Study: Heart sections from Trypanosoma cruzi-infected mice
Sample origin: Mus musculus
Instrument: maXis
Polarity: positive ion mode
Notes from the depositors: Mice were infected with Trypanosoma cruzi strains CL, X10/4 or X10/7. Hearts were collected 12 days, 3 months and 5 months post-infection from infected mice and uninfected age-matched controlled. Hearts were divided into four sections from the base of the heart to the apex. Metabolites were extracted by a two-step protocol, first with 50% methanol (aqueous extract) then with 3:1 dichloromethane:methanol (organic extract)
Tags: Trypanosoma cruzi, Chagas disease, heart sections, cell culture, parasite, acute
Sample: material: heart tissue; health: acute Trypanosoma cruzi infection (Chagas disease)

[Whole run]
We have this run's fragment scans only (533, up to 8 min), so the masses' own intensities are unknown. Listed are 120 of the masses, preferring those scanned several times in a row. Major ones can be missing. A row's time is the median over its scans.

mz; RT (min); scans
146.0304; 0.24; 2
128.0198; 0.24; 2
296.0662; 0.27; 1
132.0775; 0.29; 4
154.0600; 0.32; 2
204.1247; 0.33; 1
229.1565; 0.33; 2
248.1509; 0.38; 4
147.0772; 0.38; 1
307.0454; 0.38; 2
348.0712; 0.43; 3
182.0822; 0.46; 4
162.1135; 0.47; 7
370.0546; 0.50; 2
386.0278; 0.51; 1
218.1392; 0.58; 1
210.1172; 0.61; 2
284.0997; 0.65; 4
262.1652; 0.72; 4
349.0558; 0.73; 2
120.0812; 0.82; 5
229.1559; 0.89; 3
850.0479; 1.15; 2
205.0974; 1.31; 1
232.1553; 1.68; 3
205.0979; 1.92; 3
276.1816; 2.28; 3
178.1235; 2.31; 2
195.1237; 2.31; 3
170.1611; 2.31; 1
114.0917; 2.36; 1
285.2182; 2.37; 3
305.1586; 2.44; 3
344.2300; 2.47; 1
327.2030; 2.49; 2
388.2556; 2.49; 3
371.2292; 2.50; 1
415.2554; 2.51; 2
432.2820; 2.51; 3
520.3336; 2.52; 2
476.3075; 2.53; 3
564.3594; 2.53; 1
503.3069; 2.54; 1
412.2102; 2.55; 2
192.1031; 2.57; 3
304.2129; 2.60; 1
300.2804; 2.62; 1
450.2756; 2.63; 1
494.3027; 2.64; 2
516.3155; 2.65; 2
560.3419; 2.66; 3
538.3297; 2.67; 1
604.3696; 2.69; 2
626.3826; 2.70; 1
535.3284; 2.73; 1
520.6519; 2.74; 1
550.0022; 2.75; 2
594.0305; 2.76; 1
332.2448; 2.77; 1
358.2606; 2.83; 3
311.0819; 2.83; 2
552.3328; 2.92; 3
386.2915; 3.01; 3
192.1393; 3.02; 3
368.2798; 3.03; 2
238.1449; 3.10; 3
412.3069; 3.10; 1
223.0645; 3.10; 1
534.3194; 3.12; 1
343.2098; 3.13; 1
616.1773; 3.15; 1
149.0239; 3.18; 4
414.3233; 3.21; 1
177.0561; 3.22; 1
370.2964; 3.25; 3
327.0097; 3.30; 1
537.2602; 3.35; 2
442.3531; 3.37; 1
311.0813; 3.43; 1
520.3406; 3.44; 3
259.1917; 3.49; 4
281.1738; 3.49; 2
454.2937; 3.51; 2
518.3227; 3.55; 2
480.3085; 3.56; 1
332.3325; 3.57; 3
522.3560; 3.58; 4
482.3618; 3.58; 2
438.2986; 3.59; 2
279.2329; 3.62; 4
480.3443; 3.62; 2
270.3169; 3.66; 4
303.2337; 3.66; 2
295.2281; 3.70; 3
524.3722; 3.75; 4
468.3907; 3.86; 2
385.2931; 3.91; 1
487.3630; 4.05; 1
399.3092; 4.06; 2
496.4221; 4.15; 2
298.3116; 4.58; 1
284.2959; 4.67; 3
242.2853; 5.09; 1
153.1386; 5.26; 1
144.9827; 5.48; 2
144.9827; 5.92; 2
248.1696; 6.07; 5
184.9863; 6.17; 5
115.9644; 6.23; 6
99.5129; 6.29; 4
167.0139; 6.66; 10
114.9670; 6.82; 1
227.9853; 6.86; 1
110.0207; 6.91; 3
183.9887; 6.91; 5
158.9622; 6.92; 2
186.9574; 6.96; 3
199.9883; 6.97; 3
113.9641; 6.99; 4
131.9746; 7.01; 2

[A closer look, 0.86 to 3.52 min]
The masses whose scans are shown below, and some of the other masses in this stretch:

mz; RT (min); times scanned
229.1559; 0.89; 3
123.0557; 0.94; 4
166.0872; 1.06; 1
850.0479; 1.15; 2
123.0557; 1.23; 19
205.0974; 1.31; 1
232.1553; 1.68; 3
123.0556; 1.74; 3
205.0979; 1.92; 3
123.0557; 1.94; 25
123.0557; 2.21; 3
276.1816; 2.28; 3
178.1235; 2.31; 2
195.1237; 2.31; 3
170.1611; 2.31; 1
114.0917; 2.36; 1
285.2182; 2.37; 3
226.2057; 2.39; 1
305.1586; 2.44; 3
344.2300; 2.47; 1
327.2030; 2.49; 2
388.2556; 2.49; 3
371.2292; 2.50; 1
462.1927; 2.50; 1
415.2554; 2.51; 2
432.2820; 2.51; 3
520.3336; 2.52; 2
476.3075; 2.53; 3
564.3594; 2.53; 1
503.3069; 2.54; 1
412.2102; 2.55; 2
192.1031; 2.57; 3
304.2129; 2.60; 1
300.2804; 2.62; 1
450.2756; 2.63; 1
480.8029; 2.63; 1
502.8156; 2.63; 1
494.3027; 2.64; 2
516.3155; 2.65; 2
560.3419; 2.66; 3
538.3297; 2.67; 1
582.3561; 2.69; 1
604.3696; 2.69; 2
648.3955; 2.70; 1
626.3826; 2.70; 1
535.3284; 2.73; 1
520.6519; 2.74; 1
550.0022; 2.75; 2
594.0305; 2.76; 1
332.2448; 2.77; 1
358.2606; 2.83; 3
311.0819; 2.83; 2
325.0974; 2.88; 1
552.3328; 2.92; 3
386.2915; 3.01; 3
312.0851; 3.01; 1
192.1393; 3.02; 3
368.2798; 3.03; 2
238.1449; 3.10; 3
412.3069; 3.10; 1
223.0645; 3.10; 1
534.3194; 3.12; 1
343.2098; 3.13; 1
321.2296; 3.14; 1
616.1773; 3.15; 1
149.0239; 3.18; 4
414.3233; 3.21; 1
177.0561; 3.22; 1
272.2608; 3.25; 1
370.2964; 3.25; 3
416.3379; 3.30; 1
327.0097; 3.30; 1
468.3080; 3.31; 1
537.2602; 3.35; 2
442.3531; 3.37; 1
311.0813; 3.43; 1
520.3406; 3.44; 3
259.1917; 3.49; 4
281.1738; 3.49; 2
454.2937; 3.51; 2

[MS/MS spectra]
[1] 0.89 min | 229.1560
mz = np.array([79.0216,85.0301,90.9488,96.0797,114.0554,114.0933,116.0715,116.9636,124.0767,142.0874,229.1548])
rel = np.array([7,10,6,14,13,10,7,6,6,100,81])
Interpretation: C11H21N2O3+; most likely C11H20N2O3 as [M+H]+. No structure assigned. A better scan would help confirm this. (p = 0.70).
Peak assignments: 229.1548 C11H21N2O3+ (precursor); 142.0874 C7H12NO2+ (C4H9NO lost); 124.0767 C7H10NO+ (C4H11NO2 lost); 116.0715 C5H10NO2+ (C6H11NO lost); 114.0554 C5H8NO2+ (C6H13NO lost); 96.0797 C6H10N+ (C5H11NO3 lost); 85.0301 C4H5O2+ (C7H16N2O lost)

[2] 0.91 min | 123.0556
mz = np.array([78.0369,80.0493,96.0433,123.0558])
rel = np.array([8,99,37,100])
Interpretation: [M+H]+ of C6H6N2O, probably Nicotinamide, NC(=O)c1cccnc1. (p = 0.89). Class: Pyridines and derivatives.
Chance of each structure for C6H6N2O [M+H]+: Nicotinamide, NC(=O)c1cccnc1: 89%; not listed: 11%
Peak assignments: 123.0558 C6H7N2O+ (precursor); 96.0433 C5H6NO+ (HCN lost); 80.0493 C5H6N+ (HNCO lost)

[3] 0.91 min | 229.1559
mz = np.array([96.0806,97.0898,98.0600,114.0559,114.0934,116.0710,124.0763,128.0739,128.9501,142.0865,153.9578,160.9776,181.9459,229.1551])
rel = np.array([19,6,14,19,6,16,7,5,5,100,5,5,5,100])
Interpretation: [M]+ of C11H21N2O3; best candidate, uncertain: Tmap, CC(C(=O)N1CCCC1C(=O)[O-])[N+](C)(C)C. (p = 0.66).
Chance of each structure: Tmap, CC(C(=O)N1CCCC1C(=O)[O-])[N+](C)(C)C as [M]+: 66%; C[N+](C)(C)CCC(=O)N1CCCC1C(=O)O as [M]+ (in silico): 3%; not listed: 31%
Peak assignments: 229.1551 C11H21N2O3+ (precursor); 142.0865 C7H12NO2+ (C4H9NO lost); 124.0763 C7H10NO+ (C4H11NO2 lost); 116.0710 C5H10NO2+ (C6H11NO lost); 114.0559 C5H8NO2+ (C6H13NO lost); 98.0600 C5H8NO+ (C6H13NO2 lost); 96.0806 C6H10N+ (C5H11NO3 lost)

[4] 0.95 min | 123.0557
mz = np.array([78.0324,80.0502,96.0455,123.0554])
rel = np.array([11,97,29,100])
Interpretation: [M+H]+ of C6H6N2O, probably Nicotinamide, NC(=O)c1cccnc1. (p = 0.89).
Chance of each structure for C6H6N2O [M+H]+: Nicotinamide, NC(=O)c1cccnc1: 89%; not listed: 11%
Peak assignments: 123.0554 C6H7N2O+ (precursor); 96.0455 C5H6NO+ (HCN lost); 80.0502 C5H6N+ (HNCO lost); 78.0324 C5H4N+ (CH3NO lost)

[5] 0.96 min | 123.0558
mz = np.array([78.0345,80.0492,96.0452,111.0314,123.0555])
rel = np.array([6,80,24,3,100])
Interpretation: Nicotinamide, NC(=O)c1cccnc1; C6H6N2O, [M+H]+. No standard was run. (p = 0.90).
Chance of each structure for C6H6N2O [M+H]+: Nicotinamide, NC(=O)c1cccnc1: 90%; not listed: 10%
Peak assignments: 123.0555 C6H7N2O+ (precursor); 96.0452 C5H6NO+ (HCN lost); 80.0492 C5H6N+ (HNCO lost); 78.0345 C5H4N+ (CH3NO lost)

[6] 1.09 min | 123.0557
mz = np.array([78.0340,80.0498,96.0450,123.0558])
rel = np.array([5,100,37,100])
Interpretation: Tentatively Nicotinamide, NC(=O)c1cccnc1 or a related isomer (C6H6N2O, [M+H]+). (p = 0.61). Class: Pyridines and derivatives.
Chance of each structure for C6H6N2O [M+H]+: Nicotinamide, NC(=O)c1cccnc1: 44%; Isonicotinamide, NC(=O)c1ccncc1: 4%; not listed: 52%
Peak assignments: 123.0558 C6H7N2O+ (precursor); 96.0450 C5H6NO+ (HCN lost); 80.0498 C5H6N+ (HNCO lost); 78.0340 C5H4N+ (CH3NO lost)

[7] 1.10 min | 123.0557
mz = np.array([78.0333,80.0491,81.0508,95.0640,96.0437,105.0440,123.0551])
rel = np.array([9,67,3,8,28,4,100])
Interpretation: [M+H]+ of C6H6N2O, probably Nicotinamide, NC(=O)c1cccnc1. (p = 0.90). Class: Pyridines and derivatives.
Chance of each structure for C6H6N2O [M+H]+: Nicotinamide, NC(=O)c1cccnc1: 90%; not listed: 10%
Peak assignments: 123.0551 C6H7N2O+ (precursor); 105.0440 C6H5N2+ (H2O lost); 96.0437 C5H6NO+ (HCN lost); 80.0491 C5H6N+ (HNCO lost); 78.0333 C5H4N+ (CH3NO lost)

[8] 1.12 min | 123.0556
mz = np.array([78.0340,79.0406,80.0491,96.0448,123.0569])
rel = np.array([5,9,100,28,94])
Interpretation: [M+H]+ of C6H6N2O, probably Nicotinamide, NC(=O)c1cccnc1. (p = 0.90). Class: Pyridines and derivatives.
Chance of each structure for C6H6N2O [M+H]+: Nicotinamide, NC(=O)c1cccnc1: 90%; not listed: 10%
Peak assignments: 123.0569 C6H7N2O+ (precursor); 96.0448 C5H6NO+ (HCN lost); 80.0491 C5H6N+ (HNCO lost); 78.0340 C5H4N+ (CH3NO lost)

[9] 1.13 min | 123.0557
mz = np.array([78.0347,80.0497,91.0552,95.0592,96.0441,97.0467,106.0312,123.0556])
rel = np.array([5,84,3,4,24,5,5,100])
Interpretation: [M+H]+ of C6H6N2O, probably Nicotinamide, NC(=O)c1cccnc1. (p = 0.89).
Chance of each structure for C6H6N2O [M+H]+: Nicotinamide, NC(=O)c1cccnc1: 89%; not listed: 11%
Peak assignments: 123.0556 C6H7N2O+ (precursor); 96.0441 C5H6NO+ (HCN lost); 95.0592 C5H7N2+ (CO lost); 80.0497 C5H6N+ (HNCO lost); 78.0347 C5H4N+ (CH3NO lost)

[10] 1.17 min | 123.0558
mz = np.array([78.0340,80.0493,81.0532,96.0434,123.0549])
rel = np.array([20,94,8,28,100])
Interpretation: [M+H]+ of C6H6N2O, probably Nicotinamide, NC(=O)c1cccnc1. (p = 0.90). Class: Pyridines and derivatives.
Chance of each structure for C6H6N2O [M+H]+: Nicotinamide, NC(=O)c1cccnc1: 90%; not listed: 10%
Peak assignments: 123.0549 C6H7N2O+ (precursor); 96.0434 C5H6NO+ (HCN lost); 80.0493 C5H6N+ (HNCO lost); 78.0340 C5H4N+ (CH3NO lost)

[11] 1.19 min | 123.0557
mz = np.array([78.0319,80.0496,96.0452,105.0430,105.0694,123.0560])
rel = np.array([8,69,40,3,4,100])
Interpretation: [M+H]+ of C6H6N2O, probably Nicotinamide, NC(=O)c1cccnc1. (p = 0.89). Class: Pyridines and derivatives.
Chance of each structure for C6H6N2O [M+H]+: Nicotinamide, NC(=O)c1cccnc1: 89%; not listed: 11%
Peak assignments: 123.0560 C6H7N2O+ (precursor); 96.0452 C5H6NO+ (HCN lost); 80.0496 C5H6N+ (HNCO lost)

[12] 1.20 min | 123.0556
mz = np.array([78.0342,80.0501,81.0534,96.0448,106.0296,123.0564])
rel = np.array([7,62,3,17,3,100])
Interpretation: Nicotinamide, NC(=O)c1cccnc1; C6H6N2O, [M+H]+. No standard was run. (p = 0.91). Class: Pyridines and derivatives.
Chance of each structure for C6H6N2O [M+H]+: Nicotinamide, NC(=O)c1cccnc1: 91%; not listed: 9%
Peak assignments: 123.0564 C6H7N2O+ (precursor); 106.0296 C6H4NO+ (NH3 lost); 96.0448 C5H6NO+ (HCN lost); 80.0501 C5H6N+ (HNCO lost); 78.0342 C5H4N+ (CH3NO lost)

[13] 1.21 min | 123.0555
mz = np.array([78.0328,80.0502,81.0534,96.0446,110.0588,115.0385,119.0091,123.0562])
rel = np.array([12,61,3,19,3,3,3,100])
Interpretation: [M+H]+ of C6H6N2O, probably Nicotinamide, NC(=O)c1cccnc1. (p = 0.89). Class: Pyridines and derivatives.
Chance of each structure for C6H6N2O [M+H]+: Nicotinamide, NC(=O)c1cccnc1: 89%; not listed: 11%
Peak assignments: 123.0562 C6H7N2O+ (precursor); 96.0446 C5H6NO+ (HCN lost); 80.0502 C5H6N+ (HNCO lost); 78.0328 C5H4N+ (CH3NO lost)

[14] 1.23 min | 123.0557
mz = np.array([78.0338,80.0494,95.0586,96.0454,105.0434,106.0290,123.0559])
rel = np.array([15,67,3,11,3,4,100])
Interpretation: Nicotinamide, NC(=O)c1cccnc1; C6H6N2O, [M+H]+. No standard was run. (p = 0.90). Class: Pyridines and derivatives.
Chance of each structure for C6H6N2O [M+H]+: Nicotinamide, NC(=O)c1cccnc1: 90%; not listed: 10%
Peak assignments: 123.0559 C6H7N2O+ (precursor); 106.0290 C6H4NO+ (NH3 lost); 105.0434 C6H5N2+ (H2O lost); 96.0454 C5H6NO+ (HCN lost); 80.0494 C5H6N+ (HNCO lost); 78.0338 C5H4N+ (CH3NO lost)

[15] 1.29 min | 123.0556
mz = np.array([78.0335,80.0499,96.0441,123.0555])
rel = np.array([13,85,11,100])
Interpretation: Nicotinamide, NC(=O)c1cccnc1; C6H6N2O, [M+H]+. No standard was run. (p = 0.90). Class: Pyridines and derivatives.
Chance of each structure for C6H6N2O [M+H]+: Nicotinamide, NC(=O)c1cccnc1: 90%; not listed: 10%
Peak assignments: 123.0555 C6H7N2O+ (precursor); 96.0441 C5H6NO+ (HCN lost); 80.0499 C5H6N+ (HNCO lost); 78.0335 C5H4N+ (CH3NO lost)

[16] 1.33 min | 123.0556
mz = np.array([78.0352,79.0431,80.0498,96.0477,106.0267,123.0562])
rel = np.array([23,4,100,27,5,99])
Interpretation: Nicotinamide, NC(=O)c1cccnc1; C6H6N2O, [M+H]+. No standard was run. (p = 0.90). Class: Pyridines and derivatives.
Chance of each structure for C6H6N2O [M+H]+: Nicotinamide, NC(=O)c1cccnc1: 90%; not listed: 10%
Peak assignments: 123.0562 C6H7N2O+ (precursor); 80.0498 C5H6N+ (HNCO lost); 78.0352 C5H4N+ (CH3NO lost)

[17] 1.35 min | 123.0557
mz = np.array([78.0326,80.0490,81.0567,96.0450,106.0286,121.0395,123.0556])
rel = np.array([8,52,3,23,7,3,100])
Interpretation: Nicotinamide, NC(=O)c1cccnc1; C6H6N2O, [M+H]+. No standard was run. (p = 0.90). Class: Pyridines and derivatives.
Chance of each structure for C6H6N2O [M+H]+: Nicotinamide, NC(=O)c1cccnc1: 90%; not listed: 10%
Peak assignments: 123.0556 C6H7N2O+ (precursor); 106.0286 C6H4NO+ (NH3 lost); 96.0450 C5H6NO+ (HCN lost); 80.0490 C5H6N+ (HNCO lost); 78.0326 C5H4N+ (CH3NO lost)

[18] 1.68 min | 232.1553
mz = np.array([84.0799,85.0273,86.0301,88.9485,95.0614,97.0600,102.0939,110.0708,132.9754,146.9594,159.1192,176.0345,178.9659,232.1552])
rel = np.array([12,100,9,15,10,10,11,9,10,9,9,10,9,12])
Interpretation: Ion formula C11H22NO4+; adduct and structure open. (p = 0.93).
Peak assignments: 232.1552 C11H22NO4+ (precursor); 85.0273 C4H5O2+ (C7H17NO2 lost); 84.0799 C5H10N+ (C6H12O4 lost)

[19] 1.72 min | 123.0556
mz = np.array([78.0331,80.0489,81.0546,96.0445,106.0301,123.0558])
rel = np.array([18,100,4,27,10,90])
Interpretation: Nicotinamide, NC(=O)c1cccnc1; C6H6N2O, [M+H]+. No standard was run. (p = 0.91). Class: Pyridines and derivatives.
Chance of each structure for C6H6N2O [M+H]+: Nicotinamide, NC(=O)c1cccnc1: 91%; not listed: 9%
Peak assignments: 123.0558 C6H7N2O+ (precursor); 106.0301 C6H4NO+ (NH3 lost); 96.0445 C5H6NO+ (HCN lost); 80.0489 C5H6N+ (HNCO lost); 78.0331 C5H4N+ (CH3NO lost)

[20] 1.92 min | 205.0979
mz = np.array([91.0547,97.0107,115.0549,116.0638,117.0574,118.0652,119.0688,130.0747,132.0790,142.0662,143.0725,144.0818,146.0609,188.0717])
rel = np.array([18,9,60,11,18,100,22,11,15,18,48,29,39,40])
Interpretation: C11H13N2O2+; most likely C11H12N2O2 as [M+H]+. No structure assigned. (p = 0.82).
Chance of each structure for C11H12N2O2 [M+H]+: Tryptophan, NC(Cc1c[nH]c2ccccc12)C(=O)O: 15%; not listed: 85%
Peak assignments: 188.0717 C11H10NO2+ (NH3 lost); 146.0609 C9H8NO+ (C2H5NO lost); 144.0818 C10H10N+ (CH3NO2 lost); 142.0662 C10H8N+ (CH5NO2 lost); 118.0652 C8H8N+ (C3H5NO2 lost); 115.0549 C9H7+ (C2H6N2O2 lost); 91.0547 C7H7+ (C4H6N2O2 lost)

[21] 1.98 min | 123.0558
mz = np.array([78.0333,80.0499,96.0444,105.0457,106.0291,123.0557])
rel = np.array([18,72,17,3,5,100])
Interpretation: Nicotinamide, NC(=O)c1cccnc1; C6H6N2O, [M+H]+. No standard was run. (p = 0.91).
Chance of each structure for C6H6N2O [M+H]+: Nicotinamide, NC(=O)c1cccnc1: 91%; not listed: 9%
Peak assignments: 123.0557 C6H7N2O+ (precursor); 106.0291 C6H4NO+ (NH3 lost); 105.0457 C6H5N2+ (H2O lost); 96.0444 C5H6NO+ (HCN lost); 80.0499 C5H6N+ (HNCO lost); 78.0333 C5H4N+ (CH3NO lost)

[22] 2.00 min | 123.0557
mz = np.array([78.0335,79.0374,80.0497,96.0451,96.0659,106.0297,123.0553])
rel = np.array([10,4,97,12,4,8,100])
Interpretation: Nicotinamide, NC(=O)c1cccnc1; C6H6N2O, [M+H]+. No standard was run. (p = 0.90). Class: Pyridines and derivatives.
Chance of each structure for C6H6N2O [M+H]+: Nicotinamide, NC(=O)c1cccnc1: 90%; not listed: 10%
Peak assignments: 123.0553 C6H7N2O+ (precursor); 106.0297 C6H4NO+ (NH3 lost); 96.0451 C5H6NO+ (HCN lost); 80.0497 C5H6N+ (HNCO lost); 78.0335 C5H4N+ (CH3NO lost)

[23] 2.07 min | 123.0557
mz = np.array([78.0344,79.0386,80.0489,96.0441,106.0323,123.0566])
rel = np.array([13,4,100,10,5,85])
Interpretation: Nicotinamide, NC(=O)c1cccnc1; C6H6N2O, [M+H]+. No standard was run. (p = 0.90). Class: Pyridines and derivatives.
Chance of each structure for C6H6N2O [M+H]+: Nicotinamide, NC(=O)c1cccnc1: 90%; not listed: 10%
Peak assignments: 123.0566 C6H7N2O+ (precursor); 96.0441 C5H6NO+ (HCN lost); 80.0489 C5H6N+ (HNCO lost); 78.0344 C5H4N+ (CH3NO lost)

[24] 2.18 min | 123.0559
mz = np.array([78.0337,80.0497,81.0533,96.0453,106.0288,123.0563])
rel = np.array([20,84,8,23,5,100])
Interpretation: Nicotinamide, NC(=O)c1cccnc1; C6H6N2O, [M+H]+. No standard was run. (p = 0.90). Class: Pyridines and derivatives.
Chance of each structure for C6H6N2O [M+H]+: Nicotinamide, NC(=O)c1cccnc1: 90%; not listed: 10%
Peak assignments: 123.0563 C6H7N2O+ (precursor); 106.0288 C6H4NO+ (NH3 lost); 96.0453 C5H6NO+ (HCN lost); 80.0497 C5H6N+ (HNCO lost); 78.0337 C5H4N+ (CH3NO lost)

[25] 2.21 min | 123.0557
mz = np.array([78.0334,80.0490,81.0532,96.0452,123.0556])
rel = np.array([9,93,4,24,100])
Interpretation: Nicotinamide, NC(=O)c1cccnc1; C6H6N2O, [M+H]+. No standard was run. (p = 0.90). Class: Pyridines and derivatives.
Chance of each structure for C6H6N2O [M+H]+: Nicotinamide, NC(=O)c1cccnc1: 90%; not listed: 10%
Peak assignments: 123.0556 C6H7N2O+ (precursor); 96.0452 C5H6NO+ (HCN lost); 80.0490 C5H6N+ (HNCO lost); 78.0334 C5H4N+ (CH3NO lost)

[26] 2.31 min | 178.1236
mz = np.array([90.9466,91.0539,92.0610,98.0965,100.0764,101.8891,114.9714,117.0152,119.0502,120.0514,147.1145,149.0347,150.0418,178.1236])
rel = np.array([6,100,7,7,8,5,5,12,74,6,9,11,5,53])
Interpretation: Ion formula C11H16NO+; adduct and structure open. (p = 0.99).
Chance of each structure for C11H16NO [M]+: (2-formylphenyl)methyl-trimethylazanium, C[N+](C)(C)Cc1ccccc1C=O: 34%; (4-formylphenyl)methyl-trimethylazanium, C[N+](C)(C)Cc1ccc(C=O)cc1: 25%; trimethyl-(2-oxo-1-phenylethyl)azanium, C[N+](C)(C)C(C=O)c1ccccc1: 5%; trimethyl(phenacyl)azanium, C[N+](C)(C)CC(=O)c1ccccc1: 5%; not listed: 31%
Peak assignments: 178.1236 C11H16NO+ (precursor); 119.0502 C8H7O+ (C3H9N lost); 100.0764 C5H10NO+ (C6H6 lost); 98.0965 C6H12N+ (C5H4O lost); 91.0539 C7H7+ (C4H9NO lost)

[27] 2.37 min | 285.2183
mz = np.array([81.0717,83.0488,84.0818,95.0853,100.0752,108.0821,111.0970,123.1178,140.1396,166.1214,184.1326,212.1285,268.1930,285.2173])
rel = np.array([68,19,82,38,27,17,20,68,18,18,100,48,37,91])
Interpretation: Best ion formula, uncertain: C15H29N2O3+. (p = 0.53).
Peak assignments: 285.2173 C15H29N2O3+ (precursor); 268.1930 C15H26NO3+ (NH3 lost); 212.1285 C11H18NO3+ (C4H11N lost); 184.1326 C10H18NO2+ (C5H11NO lost); 166.1214 C10H16NO+ (C5H13NO2 lost); 123.1178 C9H15+ (C6H14N2O3 lost); 108.0821 C7H10N+ (C8H19NO3 lost); 100.0752 C5H10NO+ (C10H19NO2 lost); 95.0853 C7H11+ (C8H18N2O3 lost); 84.0818 C5H10N+; 83.0488 C5H7O+; 81.0717 C6H9+

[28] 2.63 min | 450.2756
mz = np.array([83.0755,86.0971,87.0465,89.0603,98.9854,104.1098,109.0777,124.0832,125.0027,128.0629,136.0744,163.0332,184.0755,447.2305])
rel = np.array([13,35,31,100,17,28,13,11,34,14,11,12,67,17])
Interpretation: Fragments with one fitting formula: 109.0777 C6H9N2+, 89.0603 C4H9O2+, 86.0971 C5H12N+. Often a marker: 89.0603 (polyethylene glycol unit); isomers are possible.

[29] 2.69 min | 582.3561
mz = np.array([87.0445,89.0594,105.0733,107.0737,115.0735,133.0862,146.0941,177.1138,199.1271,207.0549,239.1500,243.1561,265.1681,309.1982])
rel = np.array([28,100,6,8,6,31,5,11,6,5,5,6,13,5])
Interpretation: Fragments with one fitting formula: 89.0594 C4H9O2+, 87.0445 C4H7O2+. Often a marker: 89.0594 (polyethylene glycol unit); isomers are possible.

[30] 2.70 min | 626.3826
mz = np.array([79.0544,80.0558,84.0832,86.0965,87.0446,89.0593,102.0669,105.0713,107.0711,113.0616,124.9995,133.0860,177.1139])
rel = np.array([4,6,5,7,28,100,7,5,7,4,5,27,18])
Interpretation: Best ion formula, uncertain: C33H57NO8P+. A better scan would help confirm this. (p = 0.73).
Peak assignments: 124.9995 C2H6O4P+; 107.0711 C4H11O3+; 105.0713 C8H9+; 87.0446 C4H7O2+; 86.0965 C5H12N+; 79.0544 C6H7+

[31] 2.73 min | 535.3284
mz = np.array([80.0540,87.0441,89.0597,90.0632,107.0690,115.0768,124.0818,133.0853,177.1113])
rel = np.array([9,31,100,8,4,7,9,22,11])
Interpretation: Fragments with one fitting formula: 115.0768 C6H11O2+, 89.0597 C4H9O2+, 87.0441 C4H7O2+. Often a marker: 89.0597 (polyethylene glycol unit); isomers are possible.

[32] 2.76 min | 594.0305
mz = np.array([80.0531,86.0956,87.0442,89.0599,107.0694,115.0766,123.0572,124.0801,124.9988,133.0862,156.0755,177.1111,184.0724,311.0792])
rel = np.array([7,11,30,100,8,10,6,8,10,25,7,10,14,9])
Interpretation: Fragments with one fitting formula: 107.0694 C4H11O3+, 89.0599 C4H9O2+, 87.0442 C4H7O2+, 86.0956 C5H12N+. Often a marker: 89.0599 (polyethylene glycol unit); isomers are possible.

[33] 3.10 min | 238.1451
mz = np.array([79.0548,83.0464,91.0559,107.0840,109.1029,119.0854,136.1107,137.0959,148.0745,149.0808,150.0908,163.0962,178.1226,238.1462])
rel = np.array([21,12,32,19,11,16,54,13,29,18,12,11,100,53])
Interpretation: Best ion formula, uncertain: C13H20NO3+. (p = 0.71).
Peak assignments: 238.1462 C13H20NO3+ (precursor); 178.1226 C11H16NO+ (C2H4O2 lost); 150.0908 C9H12NO+ (C4H8O2 lost); 148.0745 C9H10NO+ (C4H10O2 lost); 137.0959 C9H13O+ (C4H7NO2 lost); 119.0854 C9H11+ (C4H9NO3 lost); 109.1029 C8H13+ (C5H7NO3 lost); 91.0559 C7H7+ (C6H13NO3 lost); 79.0548 C6H7+ (C7H13NO3 lost)

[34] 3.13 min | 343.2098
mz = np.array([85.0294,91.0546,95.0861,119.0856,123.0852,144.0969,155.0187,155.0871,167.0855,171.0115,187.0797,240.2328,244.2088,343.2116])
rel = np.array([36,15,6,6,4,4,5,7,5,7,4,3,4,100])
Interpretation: Fragments with one fitting formula: 95.0861 C7H11+, 91.0546 C7H7+, 85.0294 C4H5O2+. Often a marker: 91.0546 (benzyl or tropylium); isomers are possible.

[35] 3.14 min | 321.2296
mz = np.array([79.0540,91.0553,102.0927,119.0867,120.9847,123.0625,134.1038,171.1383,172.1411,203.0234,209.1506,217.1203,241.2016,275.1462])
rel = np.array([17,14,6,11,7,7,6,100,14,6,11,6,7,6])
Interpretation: Fragments with one fitting formula: 102.0927 C5H12NO+. Candidate ion formulas, none certain: C16H33O6+, score 0.10.

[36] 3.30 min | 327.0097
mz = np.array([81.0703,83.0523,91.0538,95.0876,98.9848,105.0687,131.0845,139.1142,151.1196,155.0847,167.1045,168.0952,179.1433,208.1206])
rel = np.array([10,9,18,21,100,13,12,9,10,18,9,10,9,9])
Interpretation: Best ion formula, uncertain: C9H19Cl3O4P+. The call may need more than this one scan.

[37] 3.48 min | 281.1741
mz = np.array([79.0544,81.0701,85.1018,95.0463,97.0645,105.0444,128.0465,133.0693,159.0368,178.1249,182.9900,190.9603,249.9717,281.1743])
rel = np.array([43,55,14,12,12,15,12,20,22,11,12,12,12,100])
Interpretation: Ion formula C14H26NaO4+; adduct and structure open. Another ion of the same compound would help confirm this.

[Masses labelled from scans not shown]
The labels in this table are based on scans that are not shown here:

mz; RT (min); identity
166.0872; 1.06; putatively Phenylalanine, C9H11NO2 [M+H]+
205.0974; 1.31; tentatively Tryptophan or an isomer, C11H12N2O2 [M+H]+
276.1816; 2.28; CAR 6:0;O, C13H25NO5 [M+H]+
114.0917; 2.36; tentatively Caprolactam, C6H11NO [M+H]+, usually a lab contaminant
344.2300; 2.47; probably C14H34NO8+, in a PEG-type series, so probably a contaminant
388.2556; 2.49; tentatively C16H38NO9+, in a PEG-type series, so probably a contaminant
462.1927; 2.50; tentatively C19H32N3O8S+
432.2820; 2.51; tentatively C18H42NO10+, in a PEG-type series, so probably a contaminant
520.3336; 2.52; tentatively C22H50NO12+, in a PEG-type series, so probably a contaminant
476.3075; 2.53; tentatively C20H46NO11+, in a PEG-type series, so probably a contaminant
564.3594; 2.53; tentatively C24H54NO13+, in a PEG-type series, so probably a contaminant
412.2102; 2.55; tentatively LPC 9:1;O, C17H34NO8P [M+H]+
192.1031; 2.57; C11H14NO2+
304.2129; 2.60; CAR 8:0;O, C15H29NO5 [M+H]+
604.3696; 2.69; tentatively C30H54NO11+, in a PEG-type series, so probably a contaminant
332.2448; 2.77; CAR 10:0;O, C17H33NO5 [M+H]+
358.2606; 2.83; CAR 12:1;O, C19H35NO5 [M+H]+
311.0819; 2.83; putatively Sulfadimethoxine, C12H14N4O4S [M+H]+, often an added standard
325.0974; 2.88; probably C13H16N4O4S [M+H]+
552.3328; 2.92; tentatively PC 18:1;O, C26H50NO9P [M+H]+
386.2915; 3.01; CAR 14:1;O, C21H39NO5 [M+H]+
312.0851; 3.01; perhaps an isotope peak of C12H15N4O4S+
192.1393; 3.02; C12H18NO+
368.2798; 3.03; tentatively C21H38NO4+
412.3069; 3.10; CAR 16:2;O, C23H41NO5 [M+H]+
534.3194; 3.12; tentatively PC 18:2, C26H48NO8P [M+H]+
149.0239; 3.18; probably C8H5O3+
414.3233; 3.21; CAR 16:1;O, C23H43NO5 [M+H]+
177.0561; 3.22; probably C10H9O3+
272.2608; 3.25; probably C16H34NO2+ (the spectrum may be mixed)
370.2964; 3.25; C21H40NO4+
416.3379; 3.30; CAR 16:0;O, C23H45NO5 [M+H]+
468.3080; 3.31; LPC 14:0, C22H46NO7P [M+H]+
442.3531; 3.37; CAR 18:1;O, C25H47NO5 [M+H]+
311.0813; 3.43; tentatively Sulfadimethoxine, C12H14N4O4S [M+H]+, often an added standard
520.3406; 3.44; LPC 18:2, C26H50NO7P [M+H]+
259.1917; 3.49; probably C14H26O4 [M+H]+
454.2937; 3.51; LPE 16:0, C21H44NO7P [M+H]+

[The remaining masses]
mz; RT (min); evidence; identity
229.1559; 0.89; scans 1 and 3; tentatively Tmap, C11H21N2O3 [M]+
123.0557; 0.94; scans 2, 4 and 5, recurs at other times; likely Nicotinamide, C6H6N2O [M+H]+ (perhaps background, or a peak's tail)
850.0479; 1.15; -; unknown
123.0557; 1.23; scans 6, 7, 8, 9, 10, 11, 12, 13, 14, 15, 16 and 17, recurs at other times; likely Nicotinamide, C6H6N2O [M+H]+ (perhaps background, or a peak's tail)
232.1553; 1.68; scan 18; C11H22NO4+
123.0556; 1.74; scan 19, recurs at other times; Nicotinamide, C6H6N2O [M+H]+ (perhaps background, or a peak's tail)
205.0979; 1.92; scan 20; probably C11H12N2O2 [M+H]+
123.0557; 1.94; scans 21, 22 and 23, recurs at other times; Nicotinamide, C6H6N2O [M+H]+ (perhaps background, or a peak's tail)
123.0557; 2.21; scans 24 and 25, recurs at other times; Nicotinamide, C6H6N2O [M+H]+ (perhaps background, or a peak's tail)
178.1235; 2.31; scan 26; C11H16NO+
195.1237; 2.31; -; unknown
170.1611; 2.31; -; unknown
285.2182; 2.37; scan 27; tentatively C15H29N2O3+
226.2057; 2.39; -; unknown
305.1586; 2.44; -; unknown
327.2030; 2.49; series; likely an ethoxylated polymer, in a series 44.026 Da apart in neutral mass
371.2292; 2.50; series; likely an ethoxylated polymer, in a series 44.026 Da apart in neutral mass
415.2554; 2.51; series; likely an ethoxylated polymer, in a series 44.026 Da apart in neutral mass
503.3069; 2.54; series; likely an ethoxylated polymer, in a series 44.026 Da apart in neutral mass
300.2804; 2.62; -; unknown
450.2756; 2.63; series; likely an ethoxylated polymer, in a series 44.026 Da apart in neutral mass
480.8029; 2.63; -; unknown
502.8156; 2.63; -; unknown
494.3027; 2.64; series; likely an ethoxylated polymer, in a series 44.026 Da apart in neutral mass
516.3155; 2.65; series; likely an ethoxylated polymer, in a series 44.026 Da apart in neutral mass
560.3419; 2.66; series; likely an ethoxylated polymer, in a series 44.026 Da apart in neutral mass
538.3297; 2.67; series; likely an ethoxylated polymer, in a series 44.026 Da apart in neutral mass
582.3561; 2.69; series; likely an ethoxylated polymer, in a series 44.026 Da apart in neutral mass
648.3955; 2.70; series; likely an ethoxylated polymer, in a series 44.026 Da apart in neutral mass
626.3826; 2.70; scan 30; tentatively C33H57NO8P+, in a PEG-type series, so probably a contaminant
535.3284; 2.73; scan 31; unknown
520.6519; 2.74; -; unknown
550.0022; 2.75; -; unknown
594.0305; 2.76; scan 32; unknown
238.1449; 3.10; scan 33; tentatively C13H20NO3+
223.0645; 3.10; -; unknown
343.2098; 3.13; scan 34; unknown
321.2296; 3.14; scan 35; unknown
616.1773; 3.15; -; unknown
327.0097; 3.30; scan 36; tentatively C9H19Cl3O4P+
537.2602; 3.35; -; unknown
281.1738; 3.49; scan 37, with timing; probably [M+Na]+ of the molecule that gives 259.1917 (C14H26O4)

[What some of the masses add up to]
- At 3.49 min, 2 masses probably come from one molecule, C14H26O4: 259.1917 [M+H]+ and 281.1738 [M+Na]+.